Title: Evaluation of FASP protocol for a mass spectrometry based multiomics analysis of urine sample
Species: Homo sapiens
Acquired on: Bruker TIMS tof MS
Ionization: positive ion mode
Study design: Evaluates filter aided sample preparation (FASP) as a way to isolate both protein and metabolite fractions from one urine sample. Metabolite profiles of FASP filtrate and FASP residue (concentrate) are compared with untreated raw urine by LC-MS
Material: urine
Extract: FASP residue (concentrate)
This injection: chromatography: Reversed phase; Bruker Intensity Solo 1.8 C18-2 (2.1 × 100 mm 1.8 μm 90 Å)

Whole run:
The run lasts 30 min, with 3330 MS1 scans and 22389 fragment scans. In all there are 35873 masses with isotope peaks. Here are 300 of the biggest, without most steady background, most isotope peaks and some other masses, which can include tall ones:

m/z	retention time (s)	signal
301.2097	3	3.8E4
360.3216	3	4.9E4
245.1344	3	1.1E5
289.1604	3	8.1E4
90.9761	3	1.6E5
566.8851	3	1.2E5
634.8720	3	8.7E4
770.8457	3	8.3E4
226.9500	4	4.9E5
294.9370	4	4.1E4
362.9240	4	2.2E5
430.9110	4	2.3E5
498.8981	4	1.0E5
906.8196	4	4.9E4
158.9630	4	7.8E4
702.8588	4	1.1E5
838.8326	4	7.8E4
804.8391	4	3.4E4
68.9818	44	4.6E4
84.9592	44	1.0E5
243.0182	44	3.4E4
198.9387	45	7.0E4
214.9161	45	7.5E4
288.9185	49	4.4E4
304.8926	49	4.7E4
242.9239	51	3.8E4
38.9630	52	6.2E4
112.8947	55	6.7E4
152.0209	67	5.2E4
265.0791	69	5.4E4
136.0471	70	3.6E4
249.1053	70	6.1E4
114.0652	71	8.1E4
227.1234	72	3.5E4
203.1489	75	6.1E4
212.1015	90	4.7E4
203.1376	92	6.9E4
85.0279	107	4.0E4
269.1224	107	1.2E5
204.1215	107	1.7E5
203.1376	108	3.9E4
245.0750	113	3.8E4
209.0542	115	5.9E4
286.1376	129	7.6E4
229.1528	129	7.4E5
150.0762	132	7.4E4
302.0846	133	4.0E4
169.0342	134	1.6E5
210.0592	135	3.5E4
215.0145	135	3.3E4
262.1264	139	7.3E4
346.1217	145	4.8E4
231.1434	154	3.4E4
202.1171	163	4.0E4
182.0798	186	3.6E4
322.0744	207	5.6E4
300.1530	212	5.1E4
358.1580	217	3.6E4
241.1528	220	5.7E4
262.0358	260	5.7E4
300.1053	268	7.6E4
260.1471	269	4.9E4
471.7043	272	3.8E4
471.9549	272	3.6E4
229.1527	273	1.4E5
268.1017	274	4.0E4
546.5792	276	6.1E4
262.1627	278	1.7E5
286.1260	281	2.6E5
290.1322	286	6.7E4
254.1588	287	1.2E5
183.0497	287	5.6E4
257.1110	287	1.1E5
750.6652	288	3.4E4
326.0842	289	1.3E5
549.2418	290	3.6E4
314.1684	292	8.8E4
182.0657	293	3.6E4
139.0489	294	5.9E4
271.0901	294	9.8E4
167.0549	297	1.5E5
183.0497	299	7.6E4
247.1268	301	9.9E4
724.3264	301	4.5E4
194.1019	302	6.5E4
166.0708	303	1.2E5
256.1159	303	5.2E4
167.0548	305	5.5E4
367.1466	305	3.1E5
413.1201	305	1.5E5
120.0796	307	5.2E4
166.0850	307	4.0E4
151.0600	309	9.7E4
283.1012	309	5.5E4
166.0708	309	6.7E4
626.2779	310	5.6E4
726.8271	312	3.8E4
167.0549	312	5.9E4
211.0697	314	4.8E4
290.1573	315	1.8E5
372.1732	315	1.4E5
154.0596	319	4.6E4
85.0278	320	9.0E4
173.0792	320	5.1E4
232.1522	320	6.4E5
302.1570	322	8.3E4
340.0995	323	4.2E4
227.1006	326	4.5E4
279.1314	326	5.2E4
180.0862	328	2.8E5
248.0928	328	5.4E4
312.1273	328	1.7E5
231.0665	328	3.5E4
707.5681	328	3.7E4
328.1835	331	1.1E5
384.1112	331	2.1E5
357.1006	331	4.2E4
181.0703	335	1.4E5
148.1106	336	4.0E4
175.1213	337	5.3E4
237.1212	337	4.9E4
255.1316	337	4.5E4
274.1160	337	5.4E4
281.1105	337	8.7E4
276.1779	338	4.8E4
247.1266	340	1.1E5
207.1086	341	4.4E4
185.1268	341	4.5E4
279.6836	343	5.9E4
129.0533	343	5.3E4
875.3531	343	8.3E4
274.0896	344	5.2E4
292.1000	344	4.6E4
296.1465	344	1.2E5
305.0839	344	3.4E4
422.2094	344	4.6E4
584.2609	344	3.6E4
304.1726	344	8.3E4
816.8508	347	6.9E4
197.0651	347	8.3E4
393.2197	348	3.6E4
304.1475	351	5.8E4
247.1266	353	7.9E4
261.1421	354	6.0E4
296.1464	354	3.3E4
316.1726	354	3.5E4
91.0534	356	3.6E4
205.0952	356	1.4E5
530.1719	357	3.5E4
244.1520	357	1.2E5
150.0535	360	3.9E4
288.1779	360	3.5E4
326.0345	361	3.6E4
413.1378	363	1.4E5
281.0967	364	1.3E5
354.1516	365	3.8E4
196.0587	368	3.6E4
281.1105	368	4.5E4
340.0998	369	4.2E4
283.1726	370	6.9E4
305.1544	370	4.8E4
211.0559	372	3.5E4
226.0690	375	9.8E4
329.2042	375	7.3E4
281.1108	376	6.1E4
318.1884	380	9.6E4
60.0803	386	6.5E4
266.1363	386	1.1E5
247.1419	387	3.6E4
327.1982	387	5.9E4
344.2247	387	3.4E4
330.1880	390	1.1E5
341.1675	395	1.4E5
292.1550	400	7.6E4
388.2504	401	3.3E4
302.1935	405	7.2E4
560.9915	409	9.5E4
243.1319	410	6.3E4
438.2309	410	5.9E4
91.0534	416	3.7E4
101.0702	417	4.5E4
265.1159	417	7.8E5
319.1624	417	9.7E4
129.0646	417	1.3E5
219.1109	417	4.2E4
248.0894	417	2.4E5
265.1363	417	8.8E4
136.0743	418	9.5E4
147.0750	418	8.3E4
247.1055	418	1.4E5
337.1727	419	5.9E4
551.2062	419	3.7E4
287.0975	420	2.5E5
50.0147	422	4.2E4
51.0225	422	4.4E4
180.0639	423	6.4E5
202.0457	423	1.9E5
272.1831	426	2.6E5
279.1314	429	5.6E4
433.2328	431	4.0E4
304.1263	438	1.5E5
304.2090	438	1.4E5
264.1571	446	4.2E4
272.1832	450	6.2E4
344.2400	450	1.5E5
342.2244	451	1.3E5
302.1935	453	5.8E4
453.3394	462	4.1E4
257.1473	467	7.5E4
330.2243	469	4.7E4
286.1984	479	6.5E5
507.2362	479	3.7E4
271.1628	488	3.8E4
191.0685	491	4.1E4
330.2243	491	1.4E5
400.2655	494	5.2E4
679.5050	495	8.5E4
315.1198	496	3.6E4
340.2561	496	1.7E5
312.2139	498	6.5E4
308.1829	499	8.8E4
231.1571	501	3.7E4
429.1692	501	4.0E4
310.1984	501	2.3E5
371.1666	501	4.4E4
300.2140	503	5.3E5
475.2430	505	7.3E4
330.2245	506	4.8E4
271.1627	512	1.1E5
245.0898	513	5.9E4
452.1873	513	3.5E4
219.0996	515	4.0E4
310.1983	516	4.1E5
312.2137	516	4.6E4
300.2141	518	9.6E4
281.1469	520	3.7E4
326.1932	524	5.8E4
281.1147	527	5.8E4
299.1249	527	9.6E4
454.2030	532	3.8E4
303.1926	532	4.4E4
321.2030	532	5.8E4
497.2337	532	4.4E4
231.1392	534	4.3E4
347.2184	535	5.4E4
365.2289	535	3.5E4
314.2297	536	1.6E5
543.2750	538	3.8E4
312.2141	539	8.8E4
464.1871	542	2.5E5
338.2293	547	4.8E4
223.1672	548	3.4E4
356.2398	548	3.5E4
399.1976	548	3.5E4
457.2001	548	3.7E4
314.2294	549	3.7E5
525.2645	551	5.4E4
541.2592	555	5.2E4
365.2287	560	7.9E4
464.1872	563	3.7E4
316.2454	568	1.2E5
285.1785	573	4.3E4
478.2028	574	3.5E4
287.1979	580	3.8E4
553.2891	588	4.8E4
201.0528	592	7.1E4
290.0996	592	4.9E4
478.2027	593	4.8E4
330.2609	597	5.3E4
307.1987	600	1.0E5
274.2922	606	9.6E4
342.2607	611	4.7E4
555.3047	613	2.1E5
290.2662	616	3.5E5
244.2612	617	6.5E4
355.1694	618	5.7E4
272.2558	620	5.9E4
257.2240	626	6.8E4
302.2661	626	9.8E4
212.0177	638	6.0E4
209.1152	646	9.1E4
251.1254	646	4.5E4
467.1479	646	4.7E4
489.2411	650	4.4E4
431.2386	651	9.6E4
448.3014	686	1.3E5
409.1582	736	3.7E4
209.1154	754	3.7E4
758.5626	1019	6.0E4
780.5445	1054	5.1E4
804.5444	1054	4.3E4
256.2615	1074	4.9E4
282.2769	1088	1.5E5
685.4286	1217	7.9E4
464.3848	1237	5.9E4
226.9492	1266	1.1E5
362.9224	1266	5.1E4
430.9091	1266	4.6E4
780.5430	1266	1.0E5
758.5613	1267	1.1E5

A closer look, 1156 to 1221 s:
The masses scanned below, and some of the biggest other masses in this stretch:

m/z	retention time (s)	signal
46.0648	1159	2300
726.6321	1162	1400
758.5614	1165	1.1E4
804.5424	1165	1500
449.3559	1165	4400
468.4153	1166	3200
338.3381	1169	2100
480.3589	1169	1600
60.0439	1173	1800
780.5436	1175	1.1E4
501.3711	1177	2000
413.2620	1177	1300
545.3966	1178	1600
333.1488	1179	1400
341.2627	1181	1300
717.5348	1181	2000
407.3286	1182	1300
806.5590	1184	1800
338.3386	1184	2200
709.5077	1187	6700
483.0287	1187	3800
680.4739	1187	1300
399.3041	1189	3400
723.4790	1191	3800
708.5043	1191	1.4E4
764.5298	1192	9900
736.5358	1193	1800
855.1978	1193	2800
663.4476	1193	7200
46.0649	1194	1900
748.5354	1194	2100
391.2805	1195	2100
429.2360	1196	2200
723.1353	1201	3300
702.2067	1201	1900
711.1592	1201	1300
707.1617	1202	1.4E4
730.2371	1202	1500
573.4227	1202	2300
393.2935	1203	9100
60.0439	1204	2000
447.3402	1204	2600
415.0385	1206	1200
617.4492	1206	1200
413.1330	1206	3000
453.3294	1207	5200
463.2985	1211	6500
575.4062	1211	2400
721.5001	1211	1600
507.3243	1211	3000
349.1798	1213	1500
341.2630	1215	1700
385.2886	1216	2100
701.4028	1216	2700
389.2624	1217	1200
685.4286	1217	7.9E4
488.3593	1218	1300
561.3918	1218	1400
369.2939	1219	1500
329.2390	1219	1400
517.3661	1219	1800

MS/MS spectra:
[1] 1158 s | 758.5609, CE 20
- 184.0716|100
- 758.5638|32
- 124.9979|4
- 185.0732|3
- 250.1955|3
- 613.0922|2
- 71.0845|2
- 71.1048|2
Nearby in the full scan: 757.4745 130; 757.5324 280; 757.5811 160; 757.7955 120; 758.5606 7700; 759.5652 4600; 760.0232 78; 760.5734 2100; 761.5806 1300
PC 34:2, C42H80NO8P, [M+H]+; phosphatidylcholine by its class-specific fragments.
Peaks:
  m/z 758.5638 C42H81NO8P+ (precursor)
  m/z 184.0716 C5H15NO4P+

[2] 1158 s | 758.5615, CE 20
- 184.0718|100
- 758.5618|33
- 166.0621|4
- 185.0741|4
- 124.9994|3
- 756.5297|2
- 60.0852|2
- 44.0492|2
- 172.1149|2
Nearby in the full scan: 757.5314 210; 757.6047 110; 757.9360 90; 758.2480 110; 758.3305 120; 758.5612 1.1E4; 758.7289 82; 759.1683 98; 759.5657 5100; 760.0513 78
[M+H]+ of PC 34:2, C42H80NO8P (rule-based lipid annotation).
Peaks:
  m/z 758.5618 C42H81NO8P+ (precursor)
  m/z 184.0718 C5H15NO4P+

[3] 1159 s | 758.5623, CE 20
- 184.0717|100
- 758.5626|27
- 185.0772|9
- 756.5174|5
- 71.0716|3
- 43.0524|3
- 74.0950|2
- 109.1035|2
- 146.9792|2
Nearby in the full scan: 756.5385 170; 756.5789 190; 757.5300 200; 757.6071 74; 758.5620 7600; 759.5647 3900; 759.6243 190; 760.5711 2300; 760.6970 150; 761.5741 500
C42H81NO8P+; most likely C42H80NO8P as [M+H]+. No structure assigned. Class: Glycerophospholipids. A better scan would help confirm this.
Peaks:
  m/z 758.5626 C42H81NO8P+ (precursor)
  m/z 184.0717 C5H15NO4P+

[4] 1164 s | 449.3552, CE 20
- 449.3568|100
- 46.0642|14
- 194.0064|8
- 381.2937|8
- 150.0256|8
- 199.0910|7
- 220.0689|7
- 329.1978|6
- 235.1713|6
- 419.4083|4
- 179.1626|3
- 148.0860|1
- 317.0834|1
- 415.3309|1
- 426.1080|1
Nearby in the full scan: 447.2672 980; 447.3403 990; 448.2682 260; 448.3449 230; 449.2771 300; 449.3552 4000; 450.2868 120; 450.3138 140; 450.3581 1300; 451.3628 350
Neutral losses: C5H8 to 381.2937. Fragments with one fitting formula: 148.0860 C8H10N3+. No formula scored well. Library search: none.

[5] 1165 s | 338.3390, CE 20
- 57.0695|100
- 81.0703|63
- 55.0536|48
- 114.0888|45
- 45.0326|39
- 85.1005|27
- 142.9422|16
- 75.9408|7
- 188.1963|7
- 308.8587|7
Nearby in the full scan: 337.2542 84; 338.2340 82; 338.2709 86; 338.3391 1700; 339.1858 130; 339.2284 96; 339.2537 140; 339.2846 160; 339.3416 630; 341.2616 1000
Best ion formula, uncertain: C22H44NO+.
Peaks:
  m/z 85.1005 C6H13+
  m/z 57.0695 C4H9+
  m/z 55.0536 C4H7+
  m/z 45.0326 C2H5O+

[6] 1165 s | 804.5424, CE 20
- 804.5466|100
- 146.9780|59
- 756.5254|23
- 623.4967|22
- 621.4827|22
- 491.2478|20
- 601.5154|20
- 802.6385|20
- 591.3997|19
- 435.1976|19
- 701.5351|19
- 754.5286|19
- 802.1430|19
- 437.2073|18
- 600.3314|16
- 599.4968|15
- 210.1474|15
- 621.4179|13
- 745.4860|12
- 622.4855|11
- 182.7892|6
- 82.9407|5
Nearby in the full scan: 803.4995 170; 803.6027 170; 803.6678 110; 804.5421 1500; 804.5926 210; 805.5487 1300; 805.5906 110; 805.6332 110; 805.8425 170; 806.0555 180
Best ion formula, uncertain: C44H80NNaO8P+. A better scan would help confirm this.

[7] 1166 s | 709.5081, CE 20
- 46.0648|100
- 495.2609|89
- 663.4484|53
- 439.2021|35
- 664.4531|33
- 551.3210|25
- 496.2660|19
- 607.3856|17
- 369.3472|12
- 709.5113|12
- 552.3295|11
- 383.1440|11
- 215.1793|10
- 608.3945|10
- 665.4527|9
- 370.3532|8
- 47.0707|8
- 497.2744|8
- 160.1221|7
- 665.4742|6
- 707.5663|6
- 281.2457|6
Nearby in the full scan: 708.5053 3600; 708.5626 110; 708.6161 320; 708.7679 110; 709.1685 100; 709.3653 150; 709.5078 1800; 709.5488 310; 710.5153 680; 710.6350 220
Neutral losses: C2H7N to 664.4531. Fragments with one fitting formula: 46.0648 C2H8N+. No formula scored well. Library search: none.

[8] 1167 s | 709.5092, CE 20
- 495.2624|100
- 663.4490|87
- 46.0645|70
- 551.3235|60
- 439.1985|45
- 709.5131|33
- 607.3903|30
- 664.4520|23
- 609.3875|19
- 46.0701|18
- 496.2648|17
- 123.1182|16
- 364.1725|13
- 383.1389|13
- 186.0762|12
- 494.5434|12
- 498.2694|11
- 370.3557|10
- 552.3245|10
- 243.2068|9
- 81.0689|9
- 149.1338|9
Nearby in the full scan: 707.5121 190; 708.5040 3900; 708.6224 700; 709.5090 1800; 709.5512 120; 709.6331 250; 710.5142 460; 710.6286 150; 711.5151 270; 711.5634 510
Fragments with one fitting formula: 81.0689 C6H9+, 46.0645 C2H8N+. No formula scored well. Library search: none.

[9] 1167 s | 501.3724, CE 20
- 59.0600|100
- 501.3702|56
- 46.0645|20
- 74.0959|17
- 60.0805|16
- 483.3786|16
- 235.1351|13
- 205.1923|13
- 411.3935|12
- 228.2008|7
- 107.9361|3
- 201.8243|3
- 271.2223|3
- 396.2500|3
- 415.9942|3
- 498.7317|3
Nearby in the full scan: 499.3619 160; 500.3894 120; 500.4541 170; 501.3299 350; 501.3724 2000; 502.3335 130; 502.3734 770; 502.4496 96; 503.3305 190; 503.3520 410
Fragments with one fitting formula: 74.0959 C4H12N+, 60.0805 C3H10N+, 59.0600 C2H7N2+, 46.0645 C2H8N+. No formula scored well. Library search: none.

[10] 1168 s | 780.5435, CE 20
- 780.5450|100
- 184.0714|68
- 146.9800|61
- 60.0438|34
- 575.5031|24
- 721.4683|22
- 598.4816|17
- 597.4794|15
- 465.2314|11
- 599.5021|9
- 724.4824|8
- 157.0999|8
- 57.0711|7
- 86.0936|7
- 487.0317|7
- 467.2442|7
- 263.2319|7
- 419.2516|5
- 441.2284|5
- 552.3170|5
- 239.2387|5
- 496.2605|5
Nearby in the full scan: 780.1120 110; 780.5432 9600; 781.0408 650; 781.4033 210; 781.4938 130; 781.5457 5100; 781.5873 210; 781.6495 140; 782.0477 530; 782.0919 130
Best ion formula, uncertain: C42H80NNaO8P+. Class: Glycerophospholipids.
Peaks:
  m/z 780.5450 C42H80NNaO8P+ (precursor)
  m/z 724.4824 C38H72NNaO8P+ (C4H8 lost)
  m/z 575.5031 C40H65NO+•
  m/z 263.2319 C16H32NaO+
  m/z 157.0999 C12H13+
  m/z 146.9800 C2H5NaO4P+
  m/z 60.0438 C2H6NO+

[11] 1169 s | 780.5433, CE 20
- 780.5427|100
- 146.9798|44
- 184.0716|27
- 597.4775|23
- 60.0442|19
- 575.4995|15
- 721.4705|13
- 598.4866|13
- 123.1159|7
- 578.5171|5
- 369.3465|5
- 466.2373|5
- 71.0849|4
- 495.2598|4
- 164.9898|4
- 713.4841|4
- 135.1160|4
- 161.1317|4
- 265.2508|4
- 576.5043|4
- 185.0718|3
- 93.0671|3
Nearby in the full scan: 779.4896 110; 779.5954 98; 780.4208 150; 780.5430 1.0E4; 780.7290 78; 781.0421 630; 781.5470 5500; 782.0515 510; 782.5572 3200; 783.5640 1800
Tentatively the lipid PC 34:2 (C42H80NO8P, [M+Na]+).
Peaks:
  m/z 780.5427 C42H80NNaO8P+ (precursor)
  m/z 721.4705 C39H71NaO8P+ (C3H9N lost)
  m/z 575.4995 C37H67O4+
  m/z 265.2508 C18H33O+
  m/z 161.1317 C12H17+
  m/z 146.9798 C2H5NaO4P+
  m/z 135.1160 C10H15+
  m/z 123.1159 C9H15+
  m/z 71.0849 C5H11+
  m/z 60.0442 C2H6NO+

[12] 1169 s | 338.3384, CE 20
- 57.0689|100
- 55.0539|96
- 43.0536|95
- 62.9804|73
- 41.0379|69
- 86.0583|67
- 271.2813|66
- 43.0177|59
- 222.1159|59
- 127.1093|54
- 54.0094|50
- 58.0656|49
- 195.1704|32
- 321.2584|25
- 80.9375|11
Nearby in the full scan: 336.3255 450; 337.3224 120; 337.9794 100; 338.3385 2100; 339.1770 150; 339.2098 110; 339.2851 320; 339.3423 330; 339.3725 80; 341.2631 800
Best ion formula, uncertain: C22H44NO+.
Peaks:
  m/z 58.0656 C3H8N+
  m/z 57.0689 C4H9+
  m/z 55.0539 C4H7+
  m/z 43.0536 C3H7+
  m/z 43.0177 C2H3O+
  m/z 41.0379 C3H5+

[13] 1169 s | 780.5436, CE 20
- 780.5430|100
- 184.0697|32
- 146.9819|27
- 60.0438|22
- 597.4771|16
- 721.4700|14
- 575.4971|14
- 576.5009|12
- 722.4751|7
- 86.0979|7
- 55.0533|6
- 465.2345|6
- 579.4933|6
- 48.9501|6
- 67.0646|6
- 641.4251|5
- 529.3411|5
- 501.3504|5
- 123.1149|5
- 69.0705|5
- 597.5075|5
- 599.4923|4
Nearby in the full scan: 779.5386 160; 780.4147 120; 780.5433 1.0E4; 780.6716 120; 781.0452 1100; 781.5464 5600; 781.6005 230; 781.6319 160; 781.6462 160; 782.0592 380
The ion is C42H80NNaO8P+. Class: Glycerophospholipids. A better scan would help confirm this.
Peaks:
  m/z 780.5430 C42H80NNaO8P+ (precursor)
  m/z 575.4971 C35H68NaO4+
  m/z 465.2345 C23H39NaO6P+
  m/z 60.0438 C2H6NO+
  m/z 55.0533 C4H7+

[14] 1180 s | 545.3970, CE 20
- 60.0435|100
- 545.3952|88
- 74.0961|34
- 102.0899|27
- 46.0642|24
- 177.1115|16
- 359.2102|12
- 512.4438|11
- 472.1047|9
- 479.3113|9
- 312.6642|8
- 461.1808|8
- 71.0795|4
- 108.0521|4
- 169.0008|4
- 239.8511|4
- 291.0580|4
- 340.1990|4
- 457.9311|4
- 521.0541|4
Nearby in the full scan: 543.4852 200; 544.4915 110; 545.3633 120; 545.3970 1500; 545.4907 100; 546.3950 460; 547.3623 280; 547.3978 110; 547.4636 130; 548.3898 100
Fragments with one fitting formula: 74.0961 C4H12N+, 60.0435 C2H6NO+. No formula scored well. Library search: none.

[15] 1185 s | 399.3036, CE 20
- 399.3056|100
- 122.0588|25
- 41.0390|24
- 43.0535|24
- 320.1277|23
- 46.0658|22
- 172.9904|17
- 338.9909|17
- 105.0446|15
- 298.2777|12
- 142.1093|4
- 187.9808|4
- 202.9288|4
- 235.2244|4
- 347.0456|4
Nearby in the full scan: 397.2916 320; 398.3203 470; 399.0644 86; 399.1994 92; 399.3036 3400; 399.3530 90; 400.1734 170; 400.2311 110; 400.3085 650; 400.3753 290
Fragments with one fitting formula: 122.0588 C7H8NO+, 43.0535 C3H7+. No formula scored well. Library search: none.

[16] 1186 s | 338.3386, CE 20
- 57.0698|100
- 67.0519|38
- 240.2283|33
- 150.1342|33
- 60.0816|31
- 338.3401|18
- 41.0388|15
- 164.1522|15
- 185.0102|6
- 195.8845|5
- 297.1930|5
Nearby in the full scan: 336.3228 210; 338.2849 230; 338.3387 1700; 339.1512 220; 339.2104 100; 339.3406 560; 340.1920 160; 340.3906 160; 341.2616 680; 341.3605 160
Best ion formula, uncertain: C22H44NO+.

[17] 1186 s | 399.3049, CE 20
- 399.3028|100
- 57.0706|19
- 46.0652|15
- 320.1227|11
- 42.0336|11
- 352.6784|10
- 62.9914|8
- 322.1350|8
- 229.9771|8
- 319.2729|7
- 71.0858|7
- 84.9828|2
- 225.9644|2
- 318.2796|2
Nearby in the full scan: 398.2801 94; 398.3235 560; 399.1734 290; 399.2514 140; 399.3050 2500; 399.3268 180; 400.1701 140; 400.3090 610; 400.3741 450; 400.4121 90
Fragments with one fitting formula: 46.0652 C2H8N+, 42.0336 C2H4N+. No formula scored well. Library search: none.

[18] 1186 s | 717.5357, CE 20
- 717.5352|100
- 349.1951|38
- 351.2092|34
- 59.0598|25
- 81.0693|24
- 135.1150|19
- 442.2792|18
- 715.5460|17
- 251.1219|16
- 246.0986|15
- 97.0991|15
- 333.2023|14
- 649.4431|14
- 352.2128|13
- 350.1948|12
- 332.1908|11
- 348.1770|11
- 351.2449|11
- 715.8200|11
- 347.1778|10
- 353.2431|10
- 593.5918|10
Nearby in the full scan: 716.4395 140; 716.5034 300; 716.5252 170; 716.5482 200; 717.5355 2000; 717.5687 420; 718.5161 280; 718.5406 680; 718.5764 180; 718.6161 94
Fragments with one fitting formula: 81.0693 C6H9+, 59.0598 C2H7N2+. No formula scored well. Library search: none.

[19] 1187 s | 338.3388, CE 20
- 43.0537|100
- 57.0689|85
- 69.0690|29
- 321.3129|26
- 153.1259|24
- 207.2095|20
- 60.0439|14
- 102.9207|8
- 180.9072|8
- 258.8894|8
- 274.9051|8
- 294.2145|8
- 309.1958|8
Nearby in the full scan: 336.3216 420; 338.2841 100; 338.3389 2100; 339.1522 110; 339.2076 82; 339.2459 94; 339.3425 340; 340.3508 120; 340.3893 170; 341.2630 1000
Best ion formula, uncertain: C22H44NO+.
Peaks:
  m/z 321.3129 C22H41O+ (NH3 lost)
  m/z 207.2095 C15H27+ (C7H17NO lost)
  m/z 153.1259 C10H17O+ (C12H27N lost)
  m/z 69.0690 C5H9+
  m/z 60.0439 C2H6NO+
  m/z 57.0689 C4H9+
  m/z 43.0537 C3H7+

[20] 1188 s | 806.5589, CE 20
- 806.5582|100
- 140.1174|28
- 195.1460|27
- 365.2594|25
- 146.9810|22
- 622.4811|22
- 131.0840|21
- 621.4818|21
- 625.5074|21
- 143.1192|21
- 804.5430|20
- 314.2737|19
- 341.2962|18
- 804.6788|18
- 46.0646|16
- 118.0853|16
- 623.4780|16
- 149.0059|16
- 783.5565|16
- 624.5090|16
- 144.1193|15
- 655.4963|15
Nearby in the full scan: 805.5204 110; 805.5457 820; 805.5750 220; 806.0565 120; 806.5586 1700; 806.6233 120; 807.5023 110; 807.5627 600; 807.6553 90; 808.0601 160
Best ion formula, uncertain: C44H82NNaO8P+. Another ion of the same compound would help confirm this.

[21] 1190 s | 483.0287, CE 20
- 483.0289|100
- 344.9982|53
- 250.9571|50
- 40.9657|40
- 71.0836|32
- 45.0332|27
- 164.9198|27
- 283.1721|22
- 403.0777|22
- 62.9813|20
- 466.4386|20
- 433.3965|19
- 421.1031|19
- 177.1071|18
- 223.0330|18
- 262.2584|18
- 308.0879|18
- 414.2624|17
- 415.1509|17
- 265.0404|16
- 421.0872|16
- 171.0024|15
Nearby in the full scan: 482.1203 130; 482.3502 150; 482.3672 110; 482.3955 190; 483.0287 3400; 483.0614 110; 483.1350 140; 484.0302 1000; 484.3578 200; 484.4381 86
Fragments with one fitting formula: 45.0332 C2H5O+. No formula scored well. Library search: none.

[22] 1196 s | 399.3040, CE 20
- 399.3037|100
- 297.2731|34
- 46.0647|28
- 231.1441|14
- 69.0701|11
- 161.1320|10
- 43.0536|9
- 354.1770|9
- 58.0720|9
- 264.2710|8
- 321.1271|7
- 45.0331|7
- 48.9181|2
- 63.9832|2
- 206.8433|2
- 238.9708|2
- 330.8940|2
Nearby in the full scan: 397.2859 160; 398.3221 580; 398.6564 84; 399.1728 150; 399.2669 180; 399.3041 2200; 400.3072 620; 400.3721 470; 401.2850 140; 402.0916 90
Fragments with one fitting formula: 46.0647 C2H8N+, 45.0331 C2H5O+, 43.0536 C3H7+. No formula scored well. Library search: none.

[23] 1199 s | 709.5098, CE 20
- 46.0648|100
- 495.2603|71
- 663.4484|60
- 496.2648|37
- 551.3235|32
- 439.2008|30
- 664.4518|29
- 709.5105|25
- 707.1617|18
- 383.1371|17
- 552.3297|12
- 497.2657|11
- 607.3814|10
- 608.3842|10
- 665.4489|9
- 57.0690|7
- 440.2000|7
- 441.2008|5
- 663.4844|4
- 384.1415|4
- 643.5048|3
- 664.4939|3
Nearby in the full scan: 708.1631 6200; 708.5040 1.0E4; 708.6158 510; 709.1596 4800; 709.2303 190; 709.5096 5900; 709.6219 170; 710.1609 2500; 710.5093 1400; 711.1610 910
Fragments with one fitting formula: 57.0690 C4H9+, 46.0648 C2H8N+. No formula scored well. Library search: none. The spectrum may be mixed.

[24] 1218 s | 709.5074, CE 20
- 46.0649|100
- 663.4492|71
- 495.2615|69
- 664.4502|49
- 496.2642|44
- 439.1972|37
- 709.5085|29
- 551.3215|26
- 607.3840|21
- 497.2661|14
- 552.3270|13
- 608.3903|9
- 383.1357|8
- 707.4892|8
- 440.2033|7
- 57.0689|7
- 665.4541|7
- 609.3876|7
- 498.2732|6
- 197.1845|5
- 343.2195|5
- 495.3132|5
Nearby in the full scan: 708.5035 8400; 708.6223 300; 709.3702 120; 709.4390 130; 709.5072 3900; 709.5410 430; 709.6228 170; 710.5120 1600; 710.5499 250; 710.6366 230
Neutral losses: C2H7N to 664.4502. Fragments with one fitting formula: 46.0649 C2H8N+. No formula scored well. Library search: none.

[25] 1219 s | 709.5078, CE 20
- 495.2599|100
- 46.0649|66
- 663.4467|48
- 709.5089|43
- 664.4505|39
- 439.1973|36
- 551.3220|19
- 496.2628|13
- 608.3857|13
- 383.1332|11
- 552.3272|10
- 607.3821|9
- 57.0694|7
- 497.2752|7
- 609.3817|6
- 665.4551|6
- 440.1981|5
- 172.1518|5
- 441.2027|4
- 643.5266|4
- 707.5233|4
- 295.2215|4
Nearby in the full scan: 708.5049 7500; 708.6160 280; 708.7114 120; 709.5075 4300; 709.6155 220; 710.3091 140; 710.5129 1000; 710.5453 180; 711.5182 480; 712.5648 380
Neutral losses: C2H7N to 664.4505. Fragments with one fitting formula: 57.0694 C4H9+, 46.0649 C2H8N+. No formula scored well. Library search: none.

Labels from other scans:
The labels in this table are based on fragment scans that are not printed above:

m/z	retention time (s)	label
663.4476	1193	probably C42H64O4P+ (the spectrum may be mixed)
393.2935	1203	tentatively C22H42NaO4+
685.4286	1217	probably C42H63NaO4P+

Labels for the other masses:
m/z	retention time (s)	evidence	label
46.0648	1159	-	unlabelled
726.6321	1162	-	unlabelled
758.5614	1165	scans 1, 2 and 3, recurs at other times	PC 34:2, C42H80NO8P [M+H]+ (perhaps background, or a peak's tail)
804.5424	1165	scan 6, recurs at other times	tentatively C44H80NNaO8P+ (perhaps background, or a peak's tail)
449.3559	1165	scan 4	unlabelled
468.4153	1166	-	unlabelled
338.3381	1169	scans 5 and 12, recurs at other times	tentatively C22H44NO+ (perhaps background, or a peak's tail)
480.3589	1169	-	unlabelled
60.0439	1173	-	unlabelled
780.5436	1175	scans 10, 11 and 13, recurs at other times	tentatively PC 34:2, C42H80NO8P [M+Na]+ (perhaps background, or a peak's tail)
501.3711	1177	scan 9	unlabelled
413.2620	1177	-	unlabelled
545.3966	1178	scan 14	unlabelled
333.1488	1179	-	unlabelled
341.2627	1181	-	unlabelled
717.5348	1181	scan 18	unlabelled
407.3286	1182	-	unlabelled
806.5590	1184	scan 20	tentatively C44H82NNaO8P+
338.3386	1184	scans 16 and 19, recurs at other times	tentatively C22H44NO+ (perhaps background, or a peak's tail)
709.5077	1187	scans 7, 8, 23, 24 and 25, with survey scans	probably an isotope peak of 708.5043
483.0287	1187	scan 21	unlabelled
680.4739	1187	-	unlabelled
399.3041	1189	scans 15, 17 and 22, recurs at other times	unlabelled (perhaps background, or a peak's tail)
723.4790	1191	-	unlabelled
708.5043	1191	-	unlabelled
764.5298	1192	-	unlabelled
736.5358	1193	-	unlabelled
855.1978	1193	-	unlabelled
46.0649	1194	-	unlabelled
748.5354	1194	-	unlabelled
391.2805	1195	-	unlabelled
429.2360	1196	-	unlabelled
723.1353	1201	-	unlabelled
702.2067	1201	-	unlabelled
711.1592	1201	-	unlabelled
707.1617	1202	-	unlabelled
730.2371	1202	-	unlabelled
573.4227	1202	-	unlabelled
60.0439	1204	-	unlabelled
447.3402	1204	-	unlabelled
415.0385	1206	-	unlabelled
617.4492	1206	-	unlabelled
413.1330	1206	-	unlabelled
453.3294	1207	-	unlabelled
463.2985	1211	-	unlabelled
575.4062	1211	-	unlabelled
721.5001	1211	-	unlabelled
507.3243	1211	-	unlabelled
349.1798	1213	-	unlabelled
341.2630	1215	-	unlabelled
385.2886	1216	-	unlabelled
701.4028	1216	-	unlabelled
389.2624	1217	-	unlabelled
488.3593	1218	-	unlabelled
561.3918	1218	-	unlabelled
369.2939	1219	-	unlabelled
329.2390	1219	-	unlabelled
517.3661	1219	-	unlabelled